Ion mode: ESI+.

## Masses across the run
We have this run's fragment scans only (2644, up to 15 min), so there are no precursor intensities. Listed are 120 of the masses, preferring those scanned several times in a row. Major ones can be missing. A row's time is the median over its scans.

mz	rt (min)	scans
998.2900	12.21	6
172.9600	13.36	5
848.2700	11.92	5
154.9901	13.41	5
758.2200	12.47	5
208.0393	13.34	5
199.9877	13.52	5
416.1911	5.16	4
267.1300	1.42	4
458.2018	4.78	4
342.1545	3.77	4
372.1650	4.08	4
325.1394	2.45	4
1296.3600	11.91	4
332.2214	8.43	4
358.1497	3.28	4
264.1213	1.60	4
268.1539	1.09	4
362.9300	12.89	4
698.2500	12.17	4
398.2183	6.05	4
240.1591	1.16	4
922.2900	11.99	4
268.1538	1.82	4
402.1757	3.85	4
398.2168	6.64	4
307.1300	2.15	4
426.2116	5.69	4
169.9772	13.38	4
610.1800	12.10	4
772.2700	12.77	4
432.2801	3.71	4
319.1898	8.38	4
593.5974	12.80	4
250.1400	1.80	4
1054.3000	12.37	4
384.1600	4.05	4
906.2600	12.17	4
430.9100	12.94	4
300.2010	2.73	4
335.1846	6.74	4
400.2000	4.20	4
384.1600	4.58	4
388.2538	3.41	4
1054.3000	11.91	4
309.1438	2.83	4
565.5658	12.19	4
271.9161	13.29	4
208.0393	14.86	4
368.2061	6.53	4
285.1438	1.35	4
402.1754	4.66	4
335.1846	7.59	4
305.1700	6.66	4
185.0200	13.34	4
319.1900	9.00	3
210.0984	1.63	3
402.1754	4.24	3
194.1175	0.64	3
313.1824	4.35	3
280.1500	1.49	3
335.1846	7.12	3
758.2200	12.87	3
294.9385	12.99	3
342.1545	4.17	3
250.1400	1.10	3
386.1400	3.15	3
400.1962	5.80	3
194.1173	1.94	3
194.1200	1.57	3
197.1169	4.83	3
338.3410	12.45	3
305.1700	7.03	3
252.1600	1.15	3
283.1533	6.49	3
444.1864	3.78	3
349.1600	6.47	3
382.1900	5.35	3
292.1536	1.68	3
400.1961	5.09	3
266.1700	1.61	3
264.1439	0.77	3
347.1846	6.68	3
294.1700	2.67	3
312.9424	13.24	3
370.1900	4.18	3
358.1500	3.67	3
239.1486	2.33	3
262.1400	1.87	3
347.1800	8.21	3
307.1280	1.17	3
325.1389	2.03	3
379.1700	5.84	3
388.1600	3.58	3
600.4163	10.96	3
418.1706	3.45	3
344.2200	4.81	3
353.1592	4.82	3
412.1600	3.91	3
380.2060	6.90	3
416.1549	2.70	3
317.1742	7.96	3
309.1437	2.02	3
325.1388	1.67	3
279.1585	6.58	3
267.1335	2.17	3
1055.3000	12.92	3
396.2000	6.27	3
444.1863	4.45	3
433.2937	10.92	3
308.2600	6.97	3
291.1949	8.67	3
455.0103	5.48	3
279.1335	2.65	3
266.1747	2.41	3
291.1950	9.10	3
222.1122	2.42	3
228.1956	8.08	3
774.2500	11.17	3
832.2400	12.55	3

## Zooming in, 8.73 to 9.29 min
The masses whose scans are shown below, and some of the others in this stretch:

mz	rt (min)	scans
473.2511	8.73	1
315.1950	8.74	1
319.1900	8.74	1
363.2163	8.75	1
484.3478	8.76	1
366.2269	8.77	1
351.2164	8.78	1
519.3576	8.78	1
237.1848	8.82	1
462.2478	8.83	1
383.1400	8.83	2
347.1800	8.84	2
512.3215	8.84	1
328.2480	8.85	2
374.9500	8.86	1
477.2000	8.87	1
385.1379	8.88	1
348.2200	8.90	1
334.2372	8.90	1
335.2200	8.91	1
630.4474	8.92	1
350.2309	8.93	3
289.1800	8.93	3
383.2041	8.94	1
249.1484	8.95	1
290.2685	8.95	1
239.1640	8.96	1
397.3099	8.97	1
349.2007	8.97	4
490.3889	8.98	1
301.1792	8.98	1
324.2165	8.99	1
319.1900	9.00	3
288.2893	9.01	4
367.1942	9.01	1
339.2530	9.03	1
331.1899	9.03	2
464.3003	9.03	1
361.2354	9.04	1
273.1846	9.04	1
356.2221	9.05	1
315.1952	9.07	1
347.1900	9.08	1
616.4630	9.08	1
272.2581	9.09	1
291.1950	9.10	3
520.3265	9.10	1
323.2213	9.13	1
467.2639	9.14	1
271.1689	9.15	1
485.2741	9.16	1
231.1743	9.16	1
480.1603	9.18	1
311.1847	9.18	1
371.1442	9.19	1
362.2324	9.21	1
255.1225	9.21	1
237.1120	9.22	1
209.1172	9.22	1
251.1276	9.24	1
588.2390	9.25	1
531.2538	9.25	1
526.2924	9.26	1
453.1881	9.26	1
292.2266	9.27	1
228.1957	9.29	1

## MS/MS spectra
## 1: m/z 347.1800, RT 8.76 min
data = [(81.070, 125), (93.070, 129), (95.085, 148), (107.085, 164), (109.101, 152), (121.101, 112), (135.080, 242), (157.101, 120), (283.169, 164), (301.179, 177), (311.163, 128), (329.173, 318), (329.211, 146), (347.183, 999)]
Fragments with one fitting formula: 157.101 C12H13+, 135.080 C9H11O+, 109.101 C8H13+, 107.085 C8H11+, 95.085 C7H11+, 93.070 C7H9+, 81.070 C6H9+. Formula: undetermined. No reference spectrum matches.

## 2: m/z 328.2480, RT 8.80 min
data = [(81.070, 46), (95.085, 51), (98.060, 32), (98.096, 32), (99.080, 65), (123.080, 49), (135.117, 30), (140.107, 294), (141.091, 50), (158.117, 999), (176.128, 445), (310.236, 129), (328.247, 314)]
Level 3: C18H33NO4 | [M+H]+ | CC(C)CC1NC(=O)CCCCCCCC(C)OC(=O)CC1O or isomer.
Peaks:
  m/z 123.080 C8H11O+
  m/z 135.117 C10H15+
  m/z 140.107 C8H14NO+
  m/z 158.117 C8H16NO2+
  m/z 176.128 C8H18NO3+
  m/z 310.236 C18H32NO3+ loss of H2O
  m/z 328.247 precursor

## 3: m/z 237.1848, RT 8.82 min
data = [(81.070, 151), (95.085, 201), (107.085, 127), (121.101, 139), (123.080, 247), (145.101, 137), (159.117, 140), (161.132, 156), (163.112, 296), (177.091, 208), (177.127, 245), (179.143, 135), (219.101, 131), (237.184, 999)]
The ion is C15H25O2+. Confidence 1.00.
Peaks:
  m/z 81.070 C6H9+
  m/z 95.085 C7H11+
  m/z 107.085 C8H11+
  m/z 123.080 C8H11O+
  m/z 159.117 C12H15+
  m/z 161.132 C12H17+ loss of C3H8O2
  m/z 163.112 C11H15O+ loss of C4H10O
  m/z 177.127 C12H17O+ loss of C3H8O
  m/z 179.143 C12H19O+ loss of C3H6O
  m/z 237.184 precursor

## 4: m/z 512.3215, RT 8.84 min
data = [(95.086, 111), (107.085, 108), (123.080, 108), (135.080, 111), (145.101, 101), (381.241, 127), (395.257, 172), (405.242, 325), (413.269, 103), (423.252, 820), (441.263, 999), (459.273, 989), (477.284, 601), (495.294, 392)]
The ion is C27H46NO8+. Confidence 1.00.
Peaks:
  m/z 95.086 C7H11+
  m/z 107.085 C8H11+
  m/z 123.080 C8H11O+
  m/z 135.080 C9H11O+
  m/z 381.241 C25H33O3+
  m/z 395.257 C26H35O3+
  m/z 413.269 C26H37O4+
  m/z 423.252 C27H35O4+
  m/z 441.263 C27H37O5+
  m/z 459.273 C27H39O6+ loss of 2 H2O + NH3
  m/z 477.284 C27H41O7+ loss of H2O + NH3
  m/z 495.294 C27H43O8+ loss of NH3

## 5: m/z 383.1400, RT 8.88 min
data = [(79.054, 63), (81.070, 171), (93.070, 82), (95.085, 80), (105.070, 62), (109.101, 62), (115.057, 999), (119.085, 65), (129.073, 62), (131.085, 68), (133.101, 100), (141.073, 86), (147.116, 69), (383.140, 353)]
Fragments with one fitting formula: 147.116 C11H15+, 131.085 C10H11+, 119.085 C9H11+, 109.101 C8H13+, 105.070 C8H9+, 95.085 C7H11+, 93.070 C7H9+, 81.070 C6H9+, 79.054 C6H7+. Formula: undetermined. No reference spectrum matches.

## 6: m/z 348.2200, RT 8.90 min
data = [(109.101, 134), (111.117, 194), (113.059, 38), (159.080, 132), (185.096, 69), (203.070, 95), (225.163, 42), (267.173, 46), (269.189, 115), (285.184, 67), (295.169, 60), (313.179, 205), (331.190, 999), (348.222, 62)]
Fragments with one fitting formula: 111.117 C8H15+, 109.101 C8H13+. Formula: undetermined. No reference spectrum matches.

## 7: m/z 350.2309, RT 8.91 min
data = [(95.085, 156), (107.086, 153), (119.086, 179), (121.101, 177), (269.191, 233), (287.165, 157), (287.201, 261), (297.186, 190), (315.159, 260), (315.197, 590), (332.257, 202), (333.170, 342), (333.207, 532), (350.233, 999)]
Elutes with scan 2, and together they fit one molecule, C18H33NO4, as [M+H]+ there and [M+Na]+ here. Going by this scan only: C20H32NO4+; most likely C20H28O4 as [M+NH4]+. No structure assigned. Confidence 0.96.
Peaks:
  m/z 95.085 C7H11+
  m/z 107.086 C8H11+
  m/z 119.086 C9H11+
  m/z 287.201 C19H27O2+ loss of CH5NO2
  m/z 297.186 C20H25O2+ loss of 2 H2O + NH3
  m/z 333.207 C20H29O4+ loss of NH3
  m/z 350.233 precursor

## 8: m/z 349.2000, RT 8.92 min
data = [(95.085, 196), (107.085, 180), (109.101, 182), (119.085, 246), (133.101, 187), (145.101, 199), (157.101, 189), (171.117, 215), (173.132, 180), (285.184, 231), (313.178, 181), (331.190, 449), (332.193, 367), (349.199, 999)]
C20H29O5+; most likely C20H28O5 as [M+H]+. No structure assigned. Confidence 0.83.
Peaks:
  m/z 95.085 C7H11+
  m/z 107.085 C8H11+
  m/z 109.101 C8H13+
  m/z 119.085 C9H11+
  m/z 157.101 C12H13+
  m/z 171.117 C13H15+
  m/z 173.132 C13H17+
  m/z 285.184 C19H25O2+ loss of CH2O2 + H2O
  m/z 313.178 C20H25O3+ loss of 2 H2O
  m/z 331.190 C20H27O4+ loss of H2O
  m/z 349.199 precursor

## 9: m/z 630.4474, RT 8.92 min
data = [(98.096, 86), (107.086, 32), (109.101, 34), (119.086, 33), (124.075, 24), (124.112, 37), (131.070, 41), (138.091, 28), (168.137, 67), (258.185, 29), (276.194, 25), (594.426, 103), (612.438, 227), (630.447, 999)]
C36H60N3O6+; most likely C36H59N3O6 as [M+H]+. No structure assigned. Confidence 0.83.
Peaks:
  m/z 98.096 C6H12N+
  m/z 107.086 C8H11+
  m/z 109.101 C8H13+
  m/z 119.086 C9H11+
  m/z 124.075 C7H10NO+
  m/z 124.112 C8H14N+
  m/z 131.070 C6H11O3+
  m/z 138.091 C8H12NO+
  m/z 168.137 C10H18NO+
  m/z 258.185 C17H24NO+
  m/z 276.194 C17H26NO2+
  m/z 594.426 C36H56N3O4+ loss of 2 H2O
  m/z 612.438 C36H58N3O5+ loss of H2O
  m/z 630.447 precursor

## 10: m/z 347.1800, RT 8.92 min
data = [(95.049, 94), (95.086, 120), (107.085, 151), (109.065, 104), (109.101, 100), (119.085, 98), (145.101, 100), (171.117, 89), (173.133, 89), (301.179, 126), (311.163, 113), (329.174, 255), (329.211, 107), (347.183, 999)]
Fragments with one fitting formula: 173.133 C13H17+, 171.117 C13H15+, 119.085 C9H11+, 109.101 C8H13+, 109.065 C7H9O+, 107.085 C8H11+, 95.086 C7H11+, 95.049 C6H7O+. Formula: undetermined. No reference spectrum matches.

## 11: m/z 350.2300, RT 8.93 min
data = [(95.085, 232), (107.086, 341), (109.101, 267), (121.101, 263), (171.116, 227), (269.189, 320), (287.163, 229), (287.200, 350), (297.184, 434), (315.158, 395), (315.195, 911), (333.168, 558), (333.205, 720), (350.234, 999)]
Comes out with scan 2, and together they fit one molecule, C18H33NO4, as [M+H]+ there and [M+Na]+ here. Without that clue: Fragments with one fitting formula: 109.101 C8H13+, 107.086 C8H11+, 95.085 C7H11+. Formula: undetermined. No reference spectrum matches.

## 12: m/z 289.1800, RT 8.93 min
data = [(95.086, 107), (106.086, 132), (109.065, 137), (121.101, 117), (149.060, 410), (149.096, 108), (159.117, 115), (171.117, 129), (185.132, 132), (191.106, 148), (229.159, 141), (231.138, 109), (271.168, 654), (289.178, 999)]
C18H25O3+; most likely C18H24O3 as [M+H]+. No structure assigned. Confidence 0.85.
Peaks:
  m/z 95.086 C7H11+
  m/z 109.065 C7H9O+
  m/z 149.060 C9H9O2+
  m/z 149.096 C10H13O+
  m/z 159.117 C12H15+
  m/z 171.117 C13H15+
  m/z 185.132 C14H17+
  m/z 191.106 C12H15O2+ loss of C6H10O
  m/z 229.159 C16H21O+ loss of C2H4O2
  m/z 231.138 C15H19O2+ loss of C3H6O
  m/z 271.168 C18H23O2+ loss of H2O
  m/z 289.178 precursor

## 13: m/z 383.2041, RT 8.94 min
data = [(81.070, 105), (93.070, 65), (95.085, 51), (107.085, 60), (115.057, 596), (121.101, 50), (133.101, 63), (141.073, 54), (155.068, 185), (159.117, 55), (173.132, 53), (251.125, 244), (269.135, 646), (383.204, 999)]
Ion formula probably C20H31O7+. A better scan would help confirm this. Much of the strong signal is not assigned to this ion.

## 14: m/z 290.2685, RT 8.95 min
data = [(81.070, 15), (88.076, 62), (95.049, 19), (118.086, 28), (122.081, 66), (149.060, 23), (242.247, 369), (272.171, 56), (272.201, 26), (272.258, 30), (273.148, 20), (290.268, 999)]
The ion is C16H36NO3+. Confidence 0.95. Class: Organonitrogen compounds.
Peaks:
  m/z 88.076 C4H10NO+
  m/z 95.049 C6H7O+
  m/z 118.086 C5H12NO2+
  m/z 122.081 C4H12NO3+
  m/z 242.247 C15H32NO+ loss of CH4O2
  m/z 272.258 C16H34NO2+ loss of H2O
  m/z 290.268 precursor

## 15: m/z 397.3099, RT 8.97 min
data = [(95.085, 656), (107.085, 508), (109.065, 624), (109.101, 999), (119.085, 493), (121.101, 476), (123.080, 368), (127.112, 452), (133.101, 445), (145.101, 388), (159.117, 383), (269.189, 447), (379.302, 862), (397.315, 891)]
The ion is C27H41O2+. Confidence 1.00.
Candidates, with the chance of each:
  Calcitetrol, C=C1C(=CC=C2CCCC3(C)C2CCC3C(C)CCC(O)C(C)(C)O)CC(O)CC1O as [M+H-2H2O]+: 7%
  delta7-Dafachronic acid, CC(CCCC(C)C1CCC2C3=CCC4CC(=O)CCC4(C)C3CCC21C)C(=O)O as [M+H-H2O]+: 3%
  not listed: 90%
Peaks:
  m/z 95.085 C7H11+
  m/z 107.085 C8H11+
  m/z 109.065 C7H9O+
  m/z 109.101 C8H13+
  m/z 119.085 C9H11+
  m/z 123.080 C8H11O+
  m/z 127.112 C8H15O+
  m/z 159.117 C12H15+
  m/z 269.189 C19H25O+

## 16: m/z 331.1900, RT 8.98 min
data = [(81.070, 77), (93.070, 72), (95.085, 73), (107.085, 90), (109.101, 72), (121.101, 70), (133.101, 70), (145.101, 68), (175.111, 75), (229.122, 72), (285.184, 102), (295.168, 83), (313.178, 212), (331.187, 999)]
Neutral losses: 2 H2O to 295.168, CH2O2 to 285.184. Fragments with one fitting formula: 109.101 C8H13+, 107.085 C8H11+, 95.085 C7H11+, 93.070 C7H9+, 81.070 C6H9+. Formula: undetermined. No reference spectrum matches.

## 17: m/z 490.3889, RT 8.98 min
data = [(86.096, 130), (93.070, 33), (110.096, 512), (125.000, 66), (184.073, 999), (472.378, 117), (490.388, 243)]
Neutral losses: H2O to 472.378. Fragments with one fitting formula: 110.096 C7H12N+, 86.096 C5H12N+. Formula: undetermined. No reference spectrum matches.

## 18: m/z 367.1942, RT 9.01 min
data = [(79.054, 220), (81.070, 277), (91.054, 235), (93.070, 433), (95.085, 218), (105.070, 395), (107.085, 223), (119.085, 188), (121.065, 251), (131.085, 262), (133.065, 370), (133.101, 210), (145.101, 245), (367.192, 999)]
Ranked ion formulas (unconfirmed): C20H31O4S+, score 0.54; C16H31O9+, score 0.41. Assuming C20H31O4S+: fragment formulas: 133.065 C9H9O+, 131.085 C10H11+, 121.065 C8H9O+, 119.085 C9H11+, 107.085 C8H11+, 105.070 C8H9+, 95.085 C7H11+, 93.070 C7H9+, 91.054 C7H7+, 81.070 C6H9+, 79.054 C6H7+. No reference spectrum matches.

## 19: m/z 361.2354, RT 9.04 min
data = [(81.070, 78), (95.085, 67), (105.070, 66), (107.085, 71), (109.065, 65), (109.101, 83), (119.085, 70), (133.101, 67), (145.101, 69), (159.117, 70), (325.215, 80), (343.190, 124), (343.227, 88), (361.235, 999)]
C20H34NaO4+; most likely C20H34O4 as [M+Na]+. No structure assigned. This ion alone may not settle the call. Confidence 0.70.
Peaks:
  m/z 81.070 C6H9+
  m/z 95.085 C7H11+
  m/z 105.070 C8H9+
  m/z 107.085 C8H11+
  m/z 109.065 C7H9O+
  m/z 109.101 C8H13+
  m/z 119.085 C9H11+
  m/z 159.117 C12H15+
  m/z 361.235 precursor

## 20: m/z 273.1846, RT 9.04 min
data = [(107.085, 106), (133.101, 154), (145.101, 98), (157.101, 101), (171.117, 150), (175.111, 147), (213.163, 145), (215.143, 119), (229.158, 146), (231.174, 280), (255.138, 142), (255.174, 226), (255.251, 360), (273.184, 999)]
The ion is C18H25O2+. Confidence 1.00.
Peaks:
  m/z 107.085 C8H11+
  m/z 157.101 C12H13+
  m/z 171.117 C13H15+
  m/z 175.111 C12H15O+ loss of C6H10O
  m/z 213.163 C16H21+ loss of C2H4O2
  m/z 215.143 C15H19O+ loss of C3H6O
  m/z 229.158 C16H21O+ loss of C2H4O
  m/z 231.174 C16H23O+ loss of C2H2O
  m/z 255.174 C18H23O+ loss of H2O
  m/z 273.184 precursor

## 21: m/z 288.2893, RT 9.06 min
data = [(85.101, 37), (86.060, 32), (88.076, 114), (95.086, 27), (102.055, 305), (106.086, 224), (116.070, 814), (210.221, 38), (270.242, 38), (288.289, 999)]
The ion is C17H38NO2+.

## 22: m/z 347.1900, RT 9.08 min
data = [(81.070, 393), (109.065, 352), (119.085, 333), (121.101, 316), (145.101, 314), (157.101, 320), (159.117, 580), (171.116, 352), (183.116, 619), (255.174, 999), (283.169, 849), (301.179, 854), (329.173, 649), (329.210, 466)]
Probably not a sample metabolite as such: calcium adduct ion, CaC16H34NO2Cl+. Confidence 0.51.

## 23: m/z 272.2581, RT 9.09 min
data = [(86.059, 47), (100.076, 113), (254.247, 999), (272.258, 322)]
C16H34NO2+; most likely C16H33NO2 as [M+H]+. No structure assigned. Confidence 0.81.
Candidates for C16H33NO2 [M+H]+, with the chance of each:
  CCCCCCCCCCCCN1CCOC(O)C1 (in silico): 11%
  not listed: 89%
Peaks:
  m/z 86.059 C4H8NO+
  m/z 100.076 C5H10NO+
  m/z 254.247 C16H32NO+ loss of H2O
  m/z 272.258 precursor

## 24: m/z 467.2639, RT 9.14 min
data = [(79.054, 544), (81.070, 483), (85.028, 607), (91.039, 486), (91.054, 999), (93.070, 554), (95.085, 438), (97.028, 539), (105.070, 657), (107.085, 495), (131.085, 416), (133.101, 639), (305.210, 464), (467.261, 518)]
Neutral losses: C6H10O5 to 305.210. Ranked ion formulas (unconfirmed): C25H39O8+, score 0.85. Assuming C25H39O8+: fragment formulas: 305.210 C19H29O3+, 131.085 C10H11+, 107.085 C8H11+, 105.070 C8H9+, 97.028 C5H5O2+, 95.085 C7H11+, 93.070 C7H9+, 91.054 C7H7+, 91.039 C3H7O3+, 85.028 C4H5O2+, 81.070 C6H9+, 79.054 C6H7+. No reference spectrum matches.

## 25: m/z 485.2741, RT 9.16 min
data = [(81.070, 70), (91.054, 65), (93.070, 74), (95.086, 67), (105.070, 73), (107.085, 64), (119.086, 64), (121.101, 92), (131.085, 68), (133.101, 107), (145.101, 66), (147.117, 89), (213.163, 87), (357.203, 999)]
The ion is C25H41O9+.

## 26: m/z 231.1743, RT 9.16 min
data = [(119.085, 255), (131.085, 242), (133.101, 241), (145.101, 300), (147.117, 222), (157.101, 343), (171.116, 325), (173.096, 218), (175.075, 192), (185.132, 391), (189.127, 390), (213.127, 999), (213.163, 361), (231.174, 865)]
The ion is C16H23O+. Confidence 1.00.
Peaks:
  m/z 119.085 C9H11+
  m/z 131.085 C10H11+
  m/z 147.117 C11H15+ loss of C5H8O
  m/z 157.101 C12H13+ loss of C4H10O
  m/z 171.116 C13H15+ loss of C3H8O
  m/z 173.096 C12H13O+ loss of C4H10
  m/z 185.132 C14H17+ loss of C2H6O
  m/z 189.127 C13H17O+ loss of C3H6
  m/z 213.163 C16H21+ loss of H2O
  m/z 231.174 precursor

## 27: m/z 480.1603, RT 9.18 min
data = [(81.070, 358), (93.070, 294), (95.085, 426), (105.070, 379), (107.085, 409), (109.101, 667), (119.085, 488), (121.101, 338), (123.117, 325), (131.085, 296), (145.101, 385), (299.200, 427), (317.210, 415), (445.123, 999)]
Neutral losses: H2O + NH3 to 445.123. Fragments with one fitting formula: 131.085 C10H11+, 123.117 C9H15+, 119.085 C9H11+, 109.101 C8H13+, 107.085 C8H11+, 105.070 C8H9+, 95.085 C7H11+, 93.070 C7H9+, 81.070 C6H9+. Ranked ion formulas (unconfirmed): C21H26N3O10+, score 0.27. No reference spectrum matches.

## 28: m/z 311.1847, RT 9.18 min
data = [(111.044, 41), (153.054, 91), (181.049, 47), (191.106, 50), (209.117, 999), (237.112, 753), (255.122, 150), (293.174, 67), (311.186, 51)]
C17H27O5+; most likely C17H26O5 as [M+H]+. No structure assigned. Confidence 0.83.
Peaks:
  m/z 111.044 C6H7O2+
  m/z 153.054 C8H9O3+
  m/z 181.049 C9H9O4+
  m/z 191.106 C12H15O2+
  m/z 209.117 C12H17O3+
  m/z 237.112 C13H17O4+ loss of C4H10O
  m/z 255.122 C13H19O5+ loss of C4H8
  m/z 293.174 C17H25O4+ loss of H2O
  m/z 311.186 precursor

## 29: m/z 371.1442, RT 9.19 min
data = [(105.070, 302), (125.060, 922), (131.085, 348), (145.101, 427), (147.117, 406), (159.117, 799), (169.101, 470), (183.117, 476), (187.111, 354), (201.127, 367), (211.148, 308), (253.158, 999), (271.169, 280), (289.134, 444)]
Fragments with one fitting formula: 169.101 C13H13+, 159.117 C12H15+, 147.117 C11H15+, 131.085 C10H11+, 125.060 C7H9O2+, 105.070 C8H9+. Formula: undetermined. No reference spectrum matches.

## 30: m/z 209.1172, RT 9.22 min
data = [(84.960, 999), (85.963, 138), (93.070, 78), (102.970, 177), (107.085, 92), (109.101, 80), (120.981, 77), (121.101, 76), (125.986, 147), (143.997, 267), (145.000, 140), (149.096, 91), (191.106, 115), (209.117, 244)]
The ion is C12H17O3+. A better scan would help confirm this. Much of the strong signal is not assigned to this ion.

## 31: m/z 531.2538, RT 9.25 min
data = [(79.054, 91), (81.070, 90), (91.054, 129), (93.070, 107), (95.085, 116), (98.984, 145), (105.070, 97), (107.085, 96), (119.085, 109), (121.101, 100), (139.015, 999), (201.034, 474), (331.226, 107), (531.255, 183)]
Fragments with one fitting formula: 119.085 C9H11+, 107.085 C8H11+, 105.070 C8H9+, 95.085 C7H11+, 93.070 C7H9+, 91.054 C7H7+, 81.070 C6H9+, 79.054 C6H7+. Ranked ion formulas (unconfirmed): C26H44O7PS+, score 0.12. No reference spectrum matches.

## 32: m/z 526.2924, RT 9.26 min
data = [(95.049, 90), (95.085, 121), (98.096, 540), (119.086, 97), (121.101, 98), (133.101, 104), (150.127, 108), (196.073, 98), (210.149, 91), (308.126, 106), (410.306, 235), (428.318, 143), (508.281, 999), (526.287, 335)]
Ion formula probably C27H45NO7P+. A better scan would help confirm this. Confidence 0.89.
Peaks:
  m/z 95.049 C6H7O+
  m/z 95.085 C7H11+
  m/z 98.096 C6H12N+
  m/z 119.086 C9H11+
  m/z 150.127 C10H16N+
  m/z 196.073 C6H15NO4P+
  m/z 210.149 C12H20NO2+
  m/z 308.126 C12H23NO6P+
  m/z 508.281 C27H43NO6P+ loss of H2O
  m/z 526.287 precursor

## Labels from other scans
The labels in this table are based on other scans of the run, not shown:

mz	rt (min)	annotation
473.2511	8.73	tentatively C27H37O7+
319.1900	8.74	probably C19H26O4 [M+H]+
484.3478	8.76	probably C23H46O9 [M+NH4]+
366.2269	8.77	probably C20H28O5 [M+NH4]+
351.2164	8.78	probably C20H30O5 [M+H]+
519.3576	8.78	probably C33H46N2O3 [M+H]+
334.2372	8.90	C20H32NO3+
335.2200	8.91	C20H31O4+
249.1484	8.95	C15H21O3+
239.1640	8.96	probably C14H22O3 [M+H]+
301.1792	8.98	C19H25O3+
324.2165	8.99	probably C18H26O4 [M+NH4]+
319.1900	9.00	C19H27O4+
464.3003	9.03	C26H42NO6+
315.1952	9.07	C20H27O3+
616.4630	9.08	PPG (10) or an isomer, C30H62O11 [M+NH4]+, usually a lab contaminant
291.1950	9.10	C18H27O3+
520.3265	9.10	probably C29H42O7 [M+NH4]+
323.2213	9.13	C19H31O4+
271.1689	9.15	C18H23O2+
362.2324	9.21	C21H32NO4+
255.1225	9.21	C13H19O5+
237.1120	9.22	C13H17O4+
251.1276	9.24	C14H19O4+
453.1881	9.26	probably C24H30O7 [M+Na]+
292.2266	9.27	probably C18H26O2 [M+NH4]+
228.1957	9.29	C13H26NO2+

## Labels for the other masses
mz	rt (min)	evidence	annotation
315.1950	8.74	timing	probably [M+H-2H2O]+ of the molecule that gives 351.2164 (C20H30O5)
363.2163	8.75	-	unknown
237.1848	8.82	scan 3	C15H25O2+
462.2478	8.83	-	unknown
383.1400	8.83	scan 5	unknown
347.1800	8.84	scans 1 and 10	unknown
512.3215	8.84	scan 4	C27H46NO8+
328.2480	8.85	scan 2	tentatively CC(C)CC1NC(=O)CCCCCCCC(C)OC(=O)CC1O or an isomer, C18H33NO4 [M+H]+
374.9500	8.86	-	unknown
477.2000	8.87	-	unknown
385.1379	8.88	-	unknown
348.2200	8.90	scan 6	unknown
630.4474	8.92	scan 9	probably C36H59N3O6 [M+H]+
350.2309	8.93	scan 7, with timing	probably C20H28O4 [M+NH4]+, though it may just be [M+Na]+ of the molecule that gives 328.2480 (tentatively CC(C)CC1NC(=O)CCCCCCCC(C)OC(=O)CC1O or an isomer)
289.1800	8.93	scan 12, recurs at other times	probably C18H24O3 [M+H]+ (perhaps background, or a peak's tail)
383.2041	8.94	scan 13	tentatively C20H31O7+ (the spectrum may be mixed)
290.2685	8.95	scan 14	C16H36NO3+
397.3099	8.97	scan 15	C27H41O2+
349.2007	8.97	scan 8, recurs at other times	probably C20H28O5 [M+H]+ (perhaps background, or a peak's tail)
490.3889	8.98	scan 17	unknown
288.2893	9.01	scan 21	probably C17H38NO2+
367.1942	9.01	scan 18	unknown
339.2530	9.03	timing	probably [M+H]+ of the molecule that gives 361.2354 (C20H34O4)
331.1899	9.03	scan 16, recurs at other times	unknown (perhaps background, or a peak's tail)
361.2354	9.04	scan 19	probably C20H34O4 [M+Na]+
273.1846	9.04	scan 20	C18H25O2+
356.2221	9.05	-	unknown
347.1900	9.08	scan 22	probably a calcium adduct ion
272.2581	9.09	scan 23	probably C16H33NO2 [M+H]+
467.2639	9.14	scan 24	unknown
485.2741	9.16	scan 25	probably C25H41O9+
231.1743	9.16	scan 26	C16H23O+
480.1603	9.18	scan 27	unknown
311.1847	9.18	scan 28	probably C17H26O5 [M+H]+
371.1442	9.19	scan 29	unknown
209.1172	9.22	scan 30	probably C12H17O3+ (the spectrum may be mixed)
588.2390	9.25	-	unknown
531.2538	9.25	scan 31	unknown
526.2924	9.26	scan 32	tentatively C27H45NO7P+

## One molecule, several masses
- At 8.78 min, 2 masses probably come from one molecule, C20H30O5: 351.2164 [M+H]+ and 315.1950 [M+H-2H2O]+.
- At 9.04 min, 2 masses probably come from one molecule, C20H34O4: 361.2354 [M+Na]+ and 339.2530 [M+H]+.